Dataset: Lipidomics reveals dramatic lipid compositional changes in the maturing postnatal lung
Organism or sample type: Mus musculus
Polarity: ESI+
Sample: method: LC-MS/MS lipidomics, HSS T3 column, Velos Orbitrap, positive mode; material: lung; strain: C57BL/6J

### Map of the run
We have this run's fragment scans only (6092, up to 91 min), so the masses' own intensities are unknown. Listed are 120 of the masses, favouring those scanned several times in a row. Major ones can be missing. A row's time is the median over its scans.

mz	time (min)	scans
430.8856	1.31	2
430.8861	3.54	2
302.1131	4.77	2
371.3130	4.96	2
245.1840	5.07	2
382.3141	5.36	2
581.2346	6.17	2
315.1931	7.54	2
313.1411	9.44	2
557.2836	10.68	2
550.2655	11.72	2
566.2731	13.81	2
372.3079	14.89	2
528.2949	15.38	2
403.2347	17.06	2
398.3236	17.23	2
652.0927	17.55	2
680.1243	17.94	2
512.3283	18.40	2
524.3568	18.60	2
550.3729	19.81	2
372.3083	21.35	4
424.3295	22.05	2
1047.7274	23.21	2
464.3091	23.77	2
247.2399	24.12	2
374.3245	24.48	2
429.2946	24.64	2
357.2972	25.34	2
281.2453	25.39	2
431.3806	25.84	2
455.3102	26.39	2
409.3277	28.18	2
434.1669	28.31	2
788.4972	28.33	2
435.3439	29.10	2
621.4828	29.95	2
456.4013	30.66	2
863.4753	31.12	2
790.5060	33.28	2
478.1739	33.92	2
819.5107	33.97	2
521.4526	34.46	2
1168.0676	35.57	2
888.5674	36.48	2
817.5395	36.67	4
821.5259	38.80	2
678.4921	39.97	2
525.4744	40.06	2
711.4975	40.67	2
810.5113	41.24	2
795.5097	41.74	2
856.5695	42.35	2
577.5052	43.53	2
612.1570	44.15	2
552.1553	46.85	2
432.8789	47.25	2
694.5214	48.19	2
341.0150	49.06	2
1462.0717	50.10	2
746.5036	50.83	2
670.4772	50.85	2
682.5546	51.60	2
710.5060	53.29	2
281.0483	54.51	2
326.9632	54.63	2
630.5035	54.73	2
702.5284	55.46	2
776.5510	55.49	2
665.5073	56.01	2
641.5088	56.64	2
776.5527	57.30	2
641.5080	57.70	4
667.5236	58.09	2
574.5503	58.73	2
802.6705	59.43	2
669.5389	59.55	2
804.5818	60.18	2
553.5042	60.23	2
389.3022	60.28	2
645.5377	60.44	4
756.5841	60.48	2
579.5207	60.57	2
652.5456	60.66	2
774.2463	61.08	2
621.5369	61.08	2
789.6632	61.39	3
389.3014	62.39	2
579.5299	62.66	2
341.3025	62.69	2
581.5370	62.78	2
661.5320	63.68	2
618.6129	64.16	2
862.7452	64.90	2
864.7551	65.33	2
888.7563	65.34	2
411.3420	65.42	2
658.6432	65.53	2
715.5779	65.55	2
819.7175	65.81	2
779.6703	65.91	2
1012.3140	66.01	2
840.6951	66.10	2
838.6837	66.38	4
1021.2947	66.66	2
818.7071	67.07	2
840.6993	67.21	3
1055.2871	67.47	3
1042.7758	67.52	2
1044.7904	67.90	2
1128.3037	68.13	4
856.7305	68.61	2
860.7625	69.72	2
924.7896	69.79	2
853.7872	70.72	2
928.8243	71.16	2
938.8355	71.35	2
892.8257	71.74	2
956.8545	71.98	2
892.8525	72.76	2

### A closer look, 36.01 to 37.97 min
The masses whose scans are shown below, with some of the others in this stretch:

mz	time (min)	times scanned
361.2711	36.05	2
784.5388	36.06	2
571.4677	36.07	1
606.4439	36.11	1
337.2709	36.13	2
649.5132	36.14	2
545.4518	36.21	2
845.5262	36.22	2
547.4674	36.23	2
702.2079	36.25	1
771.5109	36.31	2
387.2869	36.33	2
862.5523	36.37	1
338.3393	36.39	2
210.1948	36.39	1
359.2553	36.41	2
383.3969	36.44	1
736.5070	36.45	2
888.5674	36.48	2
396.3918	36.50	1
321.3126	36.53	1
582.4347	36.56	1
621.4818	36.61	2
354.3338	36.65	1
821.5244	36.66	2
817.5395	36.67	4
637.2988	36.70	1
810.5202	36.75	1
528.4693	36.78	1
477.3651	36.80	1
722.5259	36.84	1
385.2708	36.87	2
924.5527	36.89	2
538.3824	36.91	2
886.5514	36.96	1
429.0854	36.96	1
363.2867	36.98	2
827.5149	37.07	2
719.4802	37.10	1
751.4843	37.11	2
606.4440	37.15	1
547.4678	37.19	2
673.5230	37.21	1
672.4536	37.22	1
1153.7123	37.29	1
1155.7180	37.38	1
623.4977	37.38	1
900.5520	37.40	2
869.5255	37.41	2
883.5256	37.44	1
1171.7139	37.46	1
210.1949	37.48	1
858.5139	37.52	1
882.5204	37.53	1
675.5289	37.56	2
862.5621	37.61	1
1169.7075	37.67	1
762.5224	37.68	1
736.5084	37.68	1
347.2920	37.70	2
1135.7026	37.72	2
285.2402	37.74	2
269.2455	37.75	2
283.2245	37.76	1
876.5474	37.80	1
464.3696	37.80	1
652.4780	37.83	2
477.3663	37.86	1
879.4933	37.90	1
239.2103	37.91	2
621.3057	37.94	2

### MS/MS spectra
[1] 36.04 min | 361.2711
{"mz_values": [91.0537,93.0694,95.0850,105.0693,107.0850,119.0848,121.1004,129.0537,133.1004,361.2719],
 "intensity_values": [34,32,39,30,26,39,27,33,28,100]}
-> Ion formula C23H37O3+; adduct and structure open.
Peaks:
361.2719 C23H37O3+ (precursor)
133.1004 C10H13+
129.0537 C6H9O3+
121.1004 C9H13+
119.0848 C9H11+
107.0850 C8H11+
105.0693 C8H9+
95.0850 C7H11+
93.0694 C7H9+
91.0537 C7H7+

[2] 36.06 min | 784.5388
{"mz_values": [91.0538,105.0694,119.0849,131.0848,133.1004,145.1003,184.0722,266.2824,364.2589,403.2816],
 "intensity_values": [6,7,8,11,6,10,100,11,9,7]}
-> Low-mass fragments fit 145.1003 C11H13+, 133.1004 C10H13+, 131.0848 C10H11+, 119.0849 C9H11+, 105.0694 C8H9+, 91.0538 C7H7+.

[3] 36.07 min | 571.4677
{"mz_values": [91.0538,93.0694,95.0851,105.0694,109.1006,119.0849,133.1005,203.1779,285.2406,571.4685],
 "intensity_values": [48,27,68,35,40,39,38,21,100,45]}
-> Ion formula C37H63O4+; adduct and structure open. Likely class: Glycerolipids.
Peaks:
571.4685 C37H63O4+ (precursor)
285.2406 C17H33O3+
203.1779 C15H23+
133.1005 C10H13+
119.0849 C9H11+
109.1006 C8H13+
105.0694 C8H9+
95.0851 C7H11+
93.0694 C7H9+
91.0538 C7H7+

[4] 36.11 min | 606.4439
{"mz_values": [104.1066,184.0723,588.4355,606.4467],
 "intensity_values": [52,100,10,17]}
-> Lipid: LPC 24:1 (C32H64NO7P, [M+H]+).
Peaks:
606.4467 C32H65NO7P+ (precursor)
588.4355 C32H63NO6P+ loss of H2O
184.0723 C5H15NO4P+
104.1066 C5H14NO+

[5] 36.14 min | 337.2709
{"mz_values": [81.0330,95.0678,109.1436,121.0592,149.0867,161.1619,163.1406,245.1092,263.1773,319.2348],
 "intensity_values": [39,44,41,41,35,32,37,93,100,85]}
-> Ion formula C21H37O3+; adduct and structure open. This scan alone may not settle the call. Much of the strong signal is not assigned to this ion.

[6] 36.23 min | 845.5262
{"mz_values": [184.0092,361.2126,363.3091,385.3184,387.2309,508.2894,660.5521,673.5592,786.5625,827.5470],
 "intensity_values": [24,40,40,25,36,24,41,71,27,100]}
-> Tentative composition C48H78O10P+. This ion alone may not settle the call.

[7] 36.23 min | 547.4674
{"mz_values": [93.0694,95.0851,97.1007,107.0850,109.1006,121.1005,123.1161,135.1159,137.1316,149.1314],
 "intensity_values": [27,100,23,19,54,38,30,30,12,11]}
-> Ion formula C35H63O4+; adduct and structure open.
Peaks:
149.1314 C11H17+
137.1316 C10H17+
135.1159 C10H15+
123.1161 C9H15+
121.1005 C9H13+
109.1006 C8H13+
107.0850 C8H11+
97.1007 C7H13+
95.0851 C7H11+
93.0694 C7H9+

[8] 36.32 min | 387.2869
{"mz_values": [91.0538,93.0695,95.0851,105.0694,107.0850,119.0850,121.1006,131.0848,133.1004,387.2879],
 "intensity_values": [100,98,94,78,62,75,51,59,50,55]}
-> Level 3: related to *OCC1CO1 with * = one 20:4 acyl chain, with +C2H2 (+26.0157 Da). (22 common, 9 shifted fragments) Likely C25H38O3, observed as [M+H]+. Reads as C2H2 more (two carbons and a double bond). The scaffold is a hypothesis.
Peaks:
387.2879 C25H39O3+ (precursor)
133.1004 C10H13+
131.0848 C10H11+
121.1006 C9H13+
119.0850 C9H11+
107.0850 C8H11+
105.0694 C8H9+
95.0851 C7H11+
93.0695 C7H9+
91.0538 C7H7+

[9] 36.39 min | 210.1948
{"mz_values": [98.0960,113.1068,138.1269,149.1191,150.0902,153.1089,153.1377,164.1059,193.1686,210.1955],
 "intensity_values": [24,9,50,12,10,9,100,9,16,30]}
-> C12H24N3+; most likely C12H23N3 as [M+H]+. No structure assigned.
Peaks:
210.1955 C12H24N3+ (precursor)
193.1686 C12H21N2+ loss of NH3
153.1377 C9H17N2+ loss of C3H7N
149.1191 C10H15N+•
138.1269 C9H16N+ loss of C3H8N2
113.1068 C6H13N2+ loss of C6H11N
98.0960 C6H12N+ loss of C6H12N2

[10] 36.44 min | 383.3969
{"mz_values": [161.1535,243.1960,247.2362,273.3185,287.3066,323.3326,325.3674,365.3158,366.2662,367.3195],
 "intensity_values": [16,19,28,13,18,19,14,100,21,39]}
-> No confident match or formula.

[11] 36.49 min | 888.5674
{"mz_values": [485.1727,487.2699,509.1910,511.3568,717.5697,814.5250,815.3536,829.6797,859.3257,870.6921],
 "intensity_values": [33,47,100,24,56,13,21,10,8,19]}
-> Tentative composition C50H83NO10P+.
Peaks:
509.1910 C25H34O9P+
487.2699 C31H37NO4+•

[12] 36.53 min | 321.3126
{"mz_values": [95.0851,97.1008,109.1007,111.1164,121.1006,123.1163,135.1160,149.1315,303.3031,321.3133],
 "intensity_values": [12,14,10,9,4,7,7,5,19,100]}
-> Level 3: related to the [M+H-H2O]+ ion of Lactobacillic acid, CCCCCCC1CC1CCCCCCCCCC(=O)O, with +C3H6 (+42.0470 Da). 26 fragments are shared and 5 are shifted. Ion formula C22H41O+.
Peaks:
321.3133 C22H41O+ (precursor)
303.3031 C22H39+ loss of H2O
149.1315 C11H17+ loss of C11H24O
135.1160 C10H15+ loss of C12H26O
123.1163 C9H15+ loss of C13H26O
121.1006 C9H13+
111.1164 C8H15+
109.1007 C8H13+
97.1008 C7H13+
95.0851 C7H11+

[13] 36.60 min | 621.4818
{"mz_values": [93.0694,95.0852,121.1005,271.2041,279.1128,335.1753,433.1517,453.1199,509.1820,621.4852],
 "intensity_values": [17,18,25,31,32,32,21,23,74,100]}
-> Low-mass fragments fit 121.1005 C9H13+, 95.0852 C7H11+, 93.0694 C7H9+.

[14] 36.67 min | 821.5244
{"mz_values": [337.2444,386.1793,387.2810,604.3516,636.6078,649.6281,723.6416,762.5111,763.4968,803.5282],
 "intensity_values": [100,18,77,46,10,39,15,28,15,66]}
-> Tentative composition C46H78O10P+. This ion alone may not settle the call.

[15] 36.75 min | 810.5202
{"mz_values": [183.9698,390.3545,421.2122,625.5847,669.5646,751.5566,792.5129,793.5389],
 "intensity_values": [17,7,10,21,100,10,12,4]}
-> Ion formula C44H77NO10P+; adduct and structure open. This scan alone may not settle the call.

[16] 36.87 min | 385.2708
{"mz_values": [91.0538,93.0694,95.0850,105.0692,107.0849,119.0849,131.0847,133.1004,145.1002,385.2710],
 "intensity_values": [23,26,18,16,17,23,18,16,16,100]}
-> Ion formula C25H37O3+; adduct and structure open.
Peaks:
385.2710 C25H37O3+ (precursor)
145.1002 C11H13+
133.1004 C10H13+
131.0847 C10H11+
119.0849 C9H11+
107.0849 C8H11+
105.0692 C8H9+
95.0850 C7H11+
93.0694 C7H9+
91.0538 C7H7+

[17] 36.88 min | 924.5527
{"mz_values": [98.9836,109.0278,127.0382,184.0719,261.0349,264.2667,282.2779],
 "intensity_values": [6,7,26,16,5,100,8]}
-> Low-mass fragments fit 127.0382 C6H7O3+, 109.0278 C6H5O2+.

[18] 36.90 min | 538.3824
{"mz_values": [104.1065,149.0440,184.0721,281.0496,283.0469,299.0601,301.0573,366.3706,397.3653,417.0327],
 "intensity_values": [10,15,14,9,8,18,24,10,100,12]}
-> Ion formula C27H57NO7P+; adduct and structure open. Likely class: Glycerophospholipids.
Peaks:
397.3653 C25H49O3+ loss of C2H8NO4P
366.3706 C24H48NO+ loss of C3H9O6P
184.0721 C5H15NO4P+
104.1065 C5H14NO+

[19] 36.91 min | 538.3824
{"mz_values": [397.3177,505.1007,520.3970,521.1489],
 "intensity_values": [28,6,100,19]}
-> Ion formula C27H57NO7P+; adduct and structure open. This scan alone may not settle the call. Much of the strong signal is not assigned to this ion.

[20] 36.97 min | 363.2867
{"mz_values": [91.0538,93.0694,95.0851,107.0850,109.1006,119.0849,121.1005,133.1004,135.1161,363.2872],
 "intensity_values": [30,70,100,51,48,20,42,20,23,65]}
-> [M+H-H2O]+ of MG 20:3, C23H40O4.
Peaks:
363.2872 C23H39O3+ (precursor)
135.1161 C10H15+
133.1004 C10H13+
121.1005 C9H13+
119.0849 C9H11+
109.1006 C8H13+
107.0850 C8H11+
95.0851 C7H11+
93.0694 C7H9+
91.0538 C7H7+

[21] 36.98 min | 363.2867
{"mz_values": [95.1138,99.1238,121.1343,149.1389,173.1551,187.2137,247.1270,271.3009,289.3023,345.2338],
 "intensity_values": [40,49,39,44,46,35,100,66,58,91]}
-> Ion formula C23H39O3+; adduct and structure open. This scan alone may not settle the call. Much of the strong signal is not assigned to this ion.

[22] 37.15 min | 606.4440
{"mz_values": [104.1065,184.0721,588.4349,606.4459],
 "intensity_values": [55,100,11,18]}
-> Lipid: LPC 24:1 (C32H64NO7P, [M+H]+). Double-bond position and branching are not determined.
Peaks:
606.4459 C32H65NO7P+ (precursor)
588.4349 C32H63NO6P+ loss of H2O
184.0721 C5H15NO4P+
104.1065 C5H14NO+

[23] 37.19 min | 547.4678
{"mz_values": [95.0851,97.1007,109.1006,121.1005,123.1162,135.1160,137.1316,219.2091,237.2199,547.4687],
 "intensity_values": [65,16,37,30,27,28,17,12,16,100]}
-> Ion formula C35H63O4+; adduct and structure open. Likely class: Glycerolipids.
Peaks:
547.4687 C35H63O4+ (precursor)
237.2199 C16H29O+
219.2091 C16H27+
137.1316 C10H17+
135.1160 C10H15+
123.1162 C9H15+
121.1005 C9H13+
109.1006 C8H13+
97.1007 C7H13+
95.0851 C7H11+

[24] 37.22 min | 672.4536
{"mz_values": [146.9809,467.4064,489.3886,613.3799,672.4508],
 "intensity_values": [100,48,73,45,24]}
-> [M+Na]+ of PC 26:0, C34H68NO8P.
Peaks:
672.4508 C34H68NNaO8P+ (precursor)
613.3799 C31H59NaO8P+ loss of C3H9N
489.3886 C29H54NaO4+ loss of C5H14NO4P
146.9809 C2H5NaO4P+

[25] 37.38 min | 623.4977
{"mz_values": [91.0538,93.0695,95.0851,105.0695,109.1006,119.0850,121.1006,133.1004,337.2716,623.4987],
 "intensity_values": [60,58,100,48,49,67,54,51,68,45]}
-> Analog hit: DG 36:6 | [M+H-H2O]+ | delta +28.0313 | +C2H4. 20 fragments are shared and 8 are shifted. Ion formula C41H67O4+. Suggests C2H4 more (chain two carbons longer, or two methyls). The link is tentative.
Peaks:
623.4987 C41H67O4+ (precursor)
133.1004 C10H13+
121.1006 C9H13+
119.0850 C9H11+
109.1006 C8H13+
105.0695 C8H9+
95.0851 C7H11+
93.0695 C7H9+
91.0538 C7H7+

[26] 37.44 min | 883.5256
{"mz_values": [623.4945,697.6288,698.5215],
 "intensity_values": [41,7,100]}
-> A weak lead: PI 38:6, C47H79O13P, [M+H]+.
Peaks:
698.5215 C40H75O7P+•

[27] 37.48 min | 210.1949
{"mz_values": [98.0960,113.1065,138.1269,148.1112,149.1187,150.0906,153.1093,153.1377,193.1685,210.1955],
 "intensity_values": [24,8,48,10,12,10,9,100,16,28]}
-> C12H24N3+; most likely C12H23N3 as [M+H]+. No structure assigned.
Peaks:
210.1955 C12H24N3+ (precursor)
193.1685 C12H21N2+ loss of NH3
153.1377 C9H17N2+ loss of C3H7N
149.1187 C10H15N+•
138.1269 C9H16N+ loss of C3H8N2
113.1065 C6H13N2+ loss of C6H11N
98.0960 C6H12N+ loss of C6H12N2

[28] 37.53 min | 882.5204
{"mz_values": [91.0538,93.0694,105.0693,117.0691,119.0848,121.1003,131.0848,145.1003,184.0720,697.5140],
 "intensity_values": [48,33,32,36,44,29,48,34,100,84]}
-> Fragments are those of a phosphatidylserine. Mass fits PS 44:11, C50H76NO10P, as [M+H]+.
Peaks:
145.1003 C11H13+
131.0848 C10H11+
121.1003 C9H13+
119.0848 C9H11+
117.0691 C9H9+
105.0693 C8H9+
93.0694 C7H9+
91.0538 C7H7+

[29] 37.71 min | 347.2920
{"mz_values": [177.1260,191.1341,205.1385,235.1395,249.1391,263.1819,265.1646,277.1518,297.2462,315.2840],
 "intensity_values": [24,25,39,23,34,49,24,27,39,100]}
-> Ion formula C23H39O2+; adduct and structure open. This scan alone may not settle the call. Much of the strong signal is not assigned to this ion.

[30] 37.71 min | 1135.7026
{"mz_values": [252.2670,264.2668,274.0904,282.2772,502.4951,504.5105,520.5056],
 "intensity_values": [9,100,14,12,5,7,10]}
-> [M+H-H2O]+ of C57H104N2O21; a weak lead is GM3 d18:1/16:0, CCCCCCCCCCCCCC=CC(O)C(COC1OC(CO)C(OC2OC(CO)C(O)C(OC3(C(=O)O)CC(O)C(NC(C)=O)C(C(O)C(O)CO)O3)C2O)C(O)C1O)NC(=O)CCCCCCCCCCCCCCC or something close to it. Likely class: Sphingolipids.
Peaks:
504.5105 C34H66NO+
502.4951 C34H64NO+
282.2772 C18H36NO+
274.0904 C11H16NO7+
264.2668 C18H34N+
252.2670 C17H34N+
Candidates for C57H104N2O21 [M+H-H2O]+, with the chance of each:
GM3 d18:1/16:0, CCCCCCCCCCCCCC=CC(O)C(COC1OC(CO)C(OC2OC(CO)C(O)C(OC3(C(=O)O)CC(O)C(NC(C)=O)C(C(O)C(O)CO)O3)C2O)C(O)C1O)NC(=O)CCCCCCCCCCCCCCC (0.30)
not listed (0.70)

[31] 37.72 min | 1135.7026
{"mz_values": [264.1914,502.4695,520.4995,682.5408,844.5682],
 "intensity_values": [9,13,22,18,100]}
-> C57H103N2O20+; most likely C57H104N2O21 as [M+H-H2O]+. No structure assigned. This scan alone may not settle the call.
Peaks:
682.5408 C36H76NO10+
Candidates for C57H104N2O21 [M+H-H2O]+, with the chance of each:
GM3 d18:1/16:0, CCCCCCCCCCCCCC=CC(O)C(COC1OC(CO)C(OC2OC(CO)C(O)C(OC3(C(=O)O)CC(O)C(NC(C)=O)C(C(O)C(O)CO)O3)C2O)C(O)C1O)NC(=O)CCCCCCCCCCCCCCC (0.21)
not listed (0.79)

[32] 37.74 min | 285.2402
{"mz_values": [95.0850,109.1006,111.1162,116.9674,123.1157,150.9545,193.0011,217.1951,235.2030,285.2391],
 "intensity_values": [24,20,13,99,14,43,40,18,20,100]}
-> Tentative composition C17H33O3+.

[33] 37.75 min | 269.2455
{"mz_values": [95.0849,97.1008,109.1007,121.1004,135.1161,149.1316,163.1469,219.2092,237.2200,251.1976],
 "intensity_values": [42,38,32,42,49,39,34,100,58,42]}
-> Ion formula C17H33O2+; adduct and structure open. Likely class: Fatty Acyls.
Peaks:
237.2200 C16H29O+ loss of CH4O
219.2092 C16H27+
135.1161 C10H15+
121.1004 C9H13+
109.1007 C8H13+ loss of C9H20O2
97.1008 C7H13+ loss of C10H20O2
95.0849 C7H11+ loss of C10H22O2

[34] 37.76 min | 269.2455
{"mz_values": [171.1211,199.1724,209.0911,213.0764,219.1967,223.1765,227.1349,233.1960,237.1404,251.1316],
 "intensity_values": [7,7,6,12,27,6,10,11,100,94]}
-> Ion formula C17H33O2+; adduct and structure open. This scan alone may not settle the call. Much of the strong signal is not assigned to this ion.

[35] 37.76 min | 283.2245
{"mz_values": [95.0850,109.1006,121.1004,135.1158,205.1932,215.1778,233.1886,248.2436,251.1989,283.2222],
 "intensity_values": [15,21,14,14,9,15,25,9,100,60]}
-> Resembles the [M+H]+ spectrum of FA 14:1 methyl ester (m/z 241.2162); the precursor differs by +C2H2O. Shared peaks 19, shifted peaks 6. Ion C17H31O3+, neutral C17H30O3. Reads as an acetyl group added. The scaffold is a hypothesis.
Peaks:
283.2222 C17H31O3+ (precursor)
251.1989 C16H27O2+ loss of CH4O
233.1886 C16H25O+
205.1932 C15H25+ loss of C2H6O3
135.1158 C10H15+ loss of C7H16O3
121.1004 C9H13+ loss of C8H18O3
109.1006 C8H13+ loss of C9H18O3
95.0850 C7H11+ loss of C10H20O3

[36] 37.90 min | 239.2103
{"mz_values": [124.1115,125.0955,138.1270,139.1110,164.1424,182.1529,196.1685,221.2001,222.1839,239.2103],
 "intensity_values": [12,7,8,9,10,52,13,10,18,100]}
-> C14H27N2O+; most likely C14H26N2O as [M+H]+. No structure assigned.
Peaks:
239.2103 C14H27N2O+ (precursor)
222.1839 C14H24NO+ loss of NH3
221.2001 C14H25N2+ loss of H2O
196.1685 C12H22NO+ loss of C2H5N
182.1529 C11H20NO+ loss of C3H7N
164.1424 C11H18N+ loss of C3H9NO
139.1110 C9H15O+ loss of C5H12N2
138.1270 C9H16N+ loss of C5H11NO
125.0955 C8H13O+ loss of C6H14N2
124.1115 C8H14N+ loss of C6H13NO

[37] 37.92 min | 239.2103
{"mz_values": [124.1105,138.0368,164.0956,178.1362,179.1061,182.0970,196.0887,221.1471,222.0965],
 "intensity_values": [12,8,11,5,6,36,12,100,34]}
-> Ion formula C14H27N2O+; adduct and structure open. This scan alone may not settle the call. Much of the strong signal is not assigned to this ion.

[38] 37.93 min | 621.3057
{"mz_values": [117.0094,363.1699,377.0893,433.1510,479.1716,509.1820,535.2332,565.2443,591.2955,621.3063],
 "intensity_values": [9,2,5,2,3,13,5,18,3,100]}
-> Tentative composition C33H51O7P2+. This spectrum alone may not be enough to confirm it.
Peaks:
621.3063 C33H51O7P2+ (precursor)
591.2955 C32H49O6P2+ loss of CH2O
565.2443 C29H43O7P2+ loss of C4H8
535.2332 C28H41O6P2+ loss of C5H10O
509.1820 C25H35O7P2+ loss of C8H16
479.1716 C24H33O6P2+ loss of C9H18O
433.1510 C19H31O7P2+ loss of C14H20
377.0893 C15H23O7P2+
363.1699 C20H28O4P+

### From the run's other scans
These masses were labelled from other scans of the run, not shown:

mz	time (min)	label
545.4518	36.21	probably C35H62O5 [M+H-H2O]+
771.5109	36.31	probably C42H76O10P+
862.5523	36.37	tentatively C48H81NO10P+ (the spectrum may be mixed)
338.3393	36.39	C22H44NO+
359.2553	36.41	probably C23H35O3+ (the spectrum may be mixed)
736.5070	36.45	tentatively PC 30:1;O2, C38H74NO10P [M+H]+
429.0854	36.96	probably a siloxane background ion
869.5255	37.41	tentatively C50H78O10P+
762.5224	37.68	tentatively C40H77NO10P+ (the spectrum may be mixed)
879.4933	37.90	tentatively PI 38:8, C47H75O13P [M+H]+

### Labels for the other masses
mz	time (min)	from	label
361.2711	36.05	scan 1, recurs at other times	C23H37O3+ (perhaps background, or a peak's tail)
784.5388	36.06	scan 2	unknown
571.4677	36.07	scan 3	C37H63O4+
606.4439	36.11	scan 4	LPC 24:1, C32H64NO7P [M+H]+
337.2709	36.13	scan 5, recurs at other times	probably C21H37O3+ (the spectrum may be mixed) (perhaps background, or a peak's tail)
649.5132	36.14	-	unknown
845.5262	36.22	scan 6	tentatively C48H78O10P+
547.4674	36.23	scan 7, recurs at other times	C35H63O4+ (perhaps background, or a peak's tail)
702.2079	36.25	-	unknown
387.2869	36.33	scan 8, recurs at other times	probably C25H38O3 [M+H]+ (perhaps background, or a peak's tail)
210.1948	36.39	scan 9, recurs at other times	probably C12H23N3 [M+H]+ (perhaps background, or a peak's tail)
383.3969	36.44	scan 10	unknown
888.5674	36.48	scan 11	tentatively C50H83NO10P+
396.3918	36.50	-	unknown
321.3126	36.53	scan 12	C22H41O+
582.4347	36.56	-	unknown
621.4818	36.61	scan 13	unknown
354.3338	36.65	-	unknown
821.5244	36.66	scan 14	tentatively C46H78O10P+
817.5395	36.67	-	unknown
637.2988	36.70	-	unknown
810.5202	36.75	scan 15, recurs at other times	probably C44H77NO10P+ (perhaps background, or a peak's tail)
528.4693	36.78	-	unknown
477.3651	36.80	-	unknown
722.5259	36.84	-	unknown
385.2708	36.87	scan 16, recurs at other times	C25H37O3+ (perhaps background, or a peak's tail)
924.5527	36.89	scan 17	unknown
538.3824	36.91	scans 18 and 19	C27H57NO7P+
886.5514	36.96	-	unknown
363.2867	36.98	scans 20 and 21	MG 20:3, C23H40O4 [M+H-H2O]+
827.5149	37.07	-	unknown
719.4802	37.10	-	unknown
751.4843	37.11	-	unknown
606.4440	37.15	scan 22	LPC 24:1, C32H64NO7P [M+H]+
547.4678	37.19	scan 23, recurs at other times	C35H63O4+ (perhaps background, or a peak's tail)
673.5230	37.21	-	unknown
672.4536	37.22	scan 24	PC 26:0, C34H68NO8P [M+Na]+
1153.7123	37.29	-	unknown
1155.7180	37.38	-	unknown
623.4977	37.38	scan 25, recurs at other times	C41H67O4+ (perhaps background, or a peak's tail)
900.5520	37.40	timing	probably [M+NH4]+ of the molecule that gives 883.5256 (tentatively PI 38:6)
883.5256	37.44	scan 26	tentatively PI 38:6, C47H79O13P [M+H]+
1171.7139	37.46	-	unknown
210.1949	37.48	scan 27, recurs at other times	probably C12H23N3 [M+H]+ (perhaps background, or a peak's tail)
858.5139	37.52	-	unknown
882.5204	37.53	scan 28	PS 44:11, C50H76NO10P [M+H]+
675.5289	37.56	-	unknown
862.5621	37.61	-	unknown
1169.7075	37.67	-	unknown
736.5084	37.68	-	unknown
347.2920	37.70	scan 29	probably C23H39O2+ (the spectrum may be mixed)
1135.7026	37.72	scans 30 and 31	tentatively GM3 d18:1/16:0 or an isomer, C57H104N2O21 [M+H-H2O]+
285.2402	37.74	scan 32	tentatively C17H33O3+
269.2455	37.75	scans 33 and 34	C17H33O2+
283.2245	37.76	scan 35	probably C17H30O3 [M+H]+
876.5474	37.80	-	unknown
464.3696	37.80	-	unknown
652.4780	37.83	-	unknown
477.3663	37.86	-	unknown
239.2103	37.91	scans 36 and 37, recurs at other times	probably C14H26N2O [M+H]+ (perhaps background, or a peak's tail)
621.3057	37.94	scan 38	tentatively C33H51O7P2+

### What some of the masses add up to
- At 37.44 min, 2 masses probably come from one molecule, tentatively PI 38:6 (C47H79O13P): 883.5256 [M+H]+ and 900.5520 [M+NH4]+.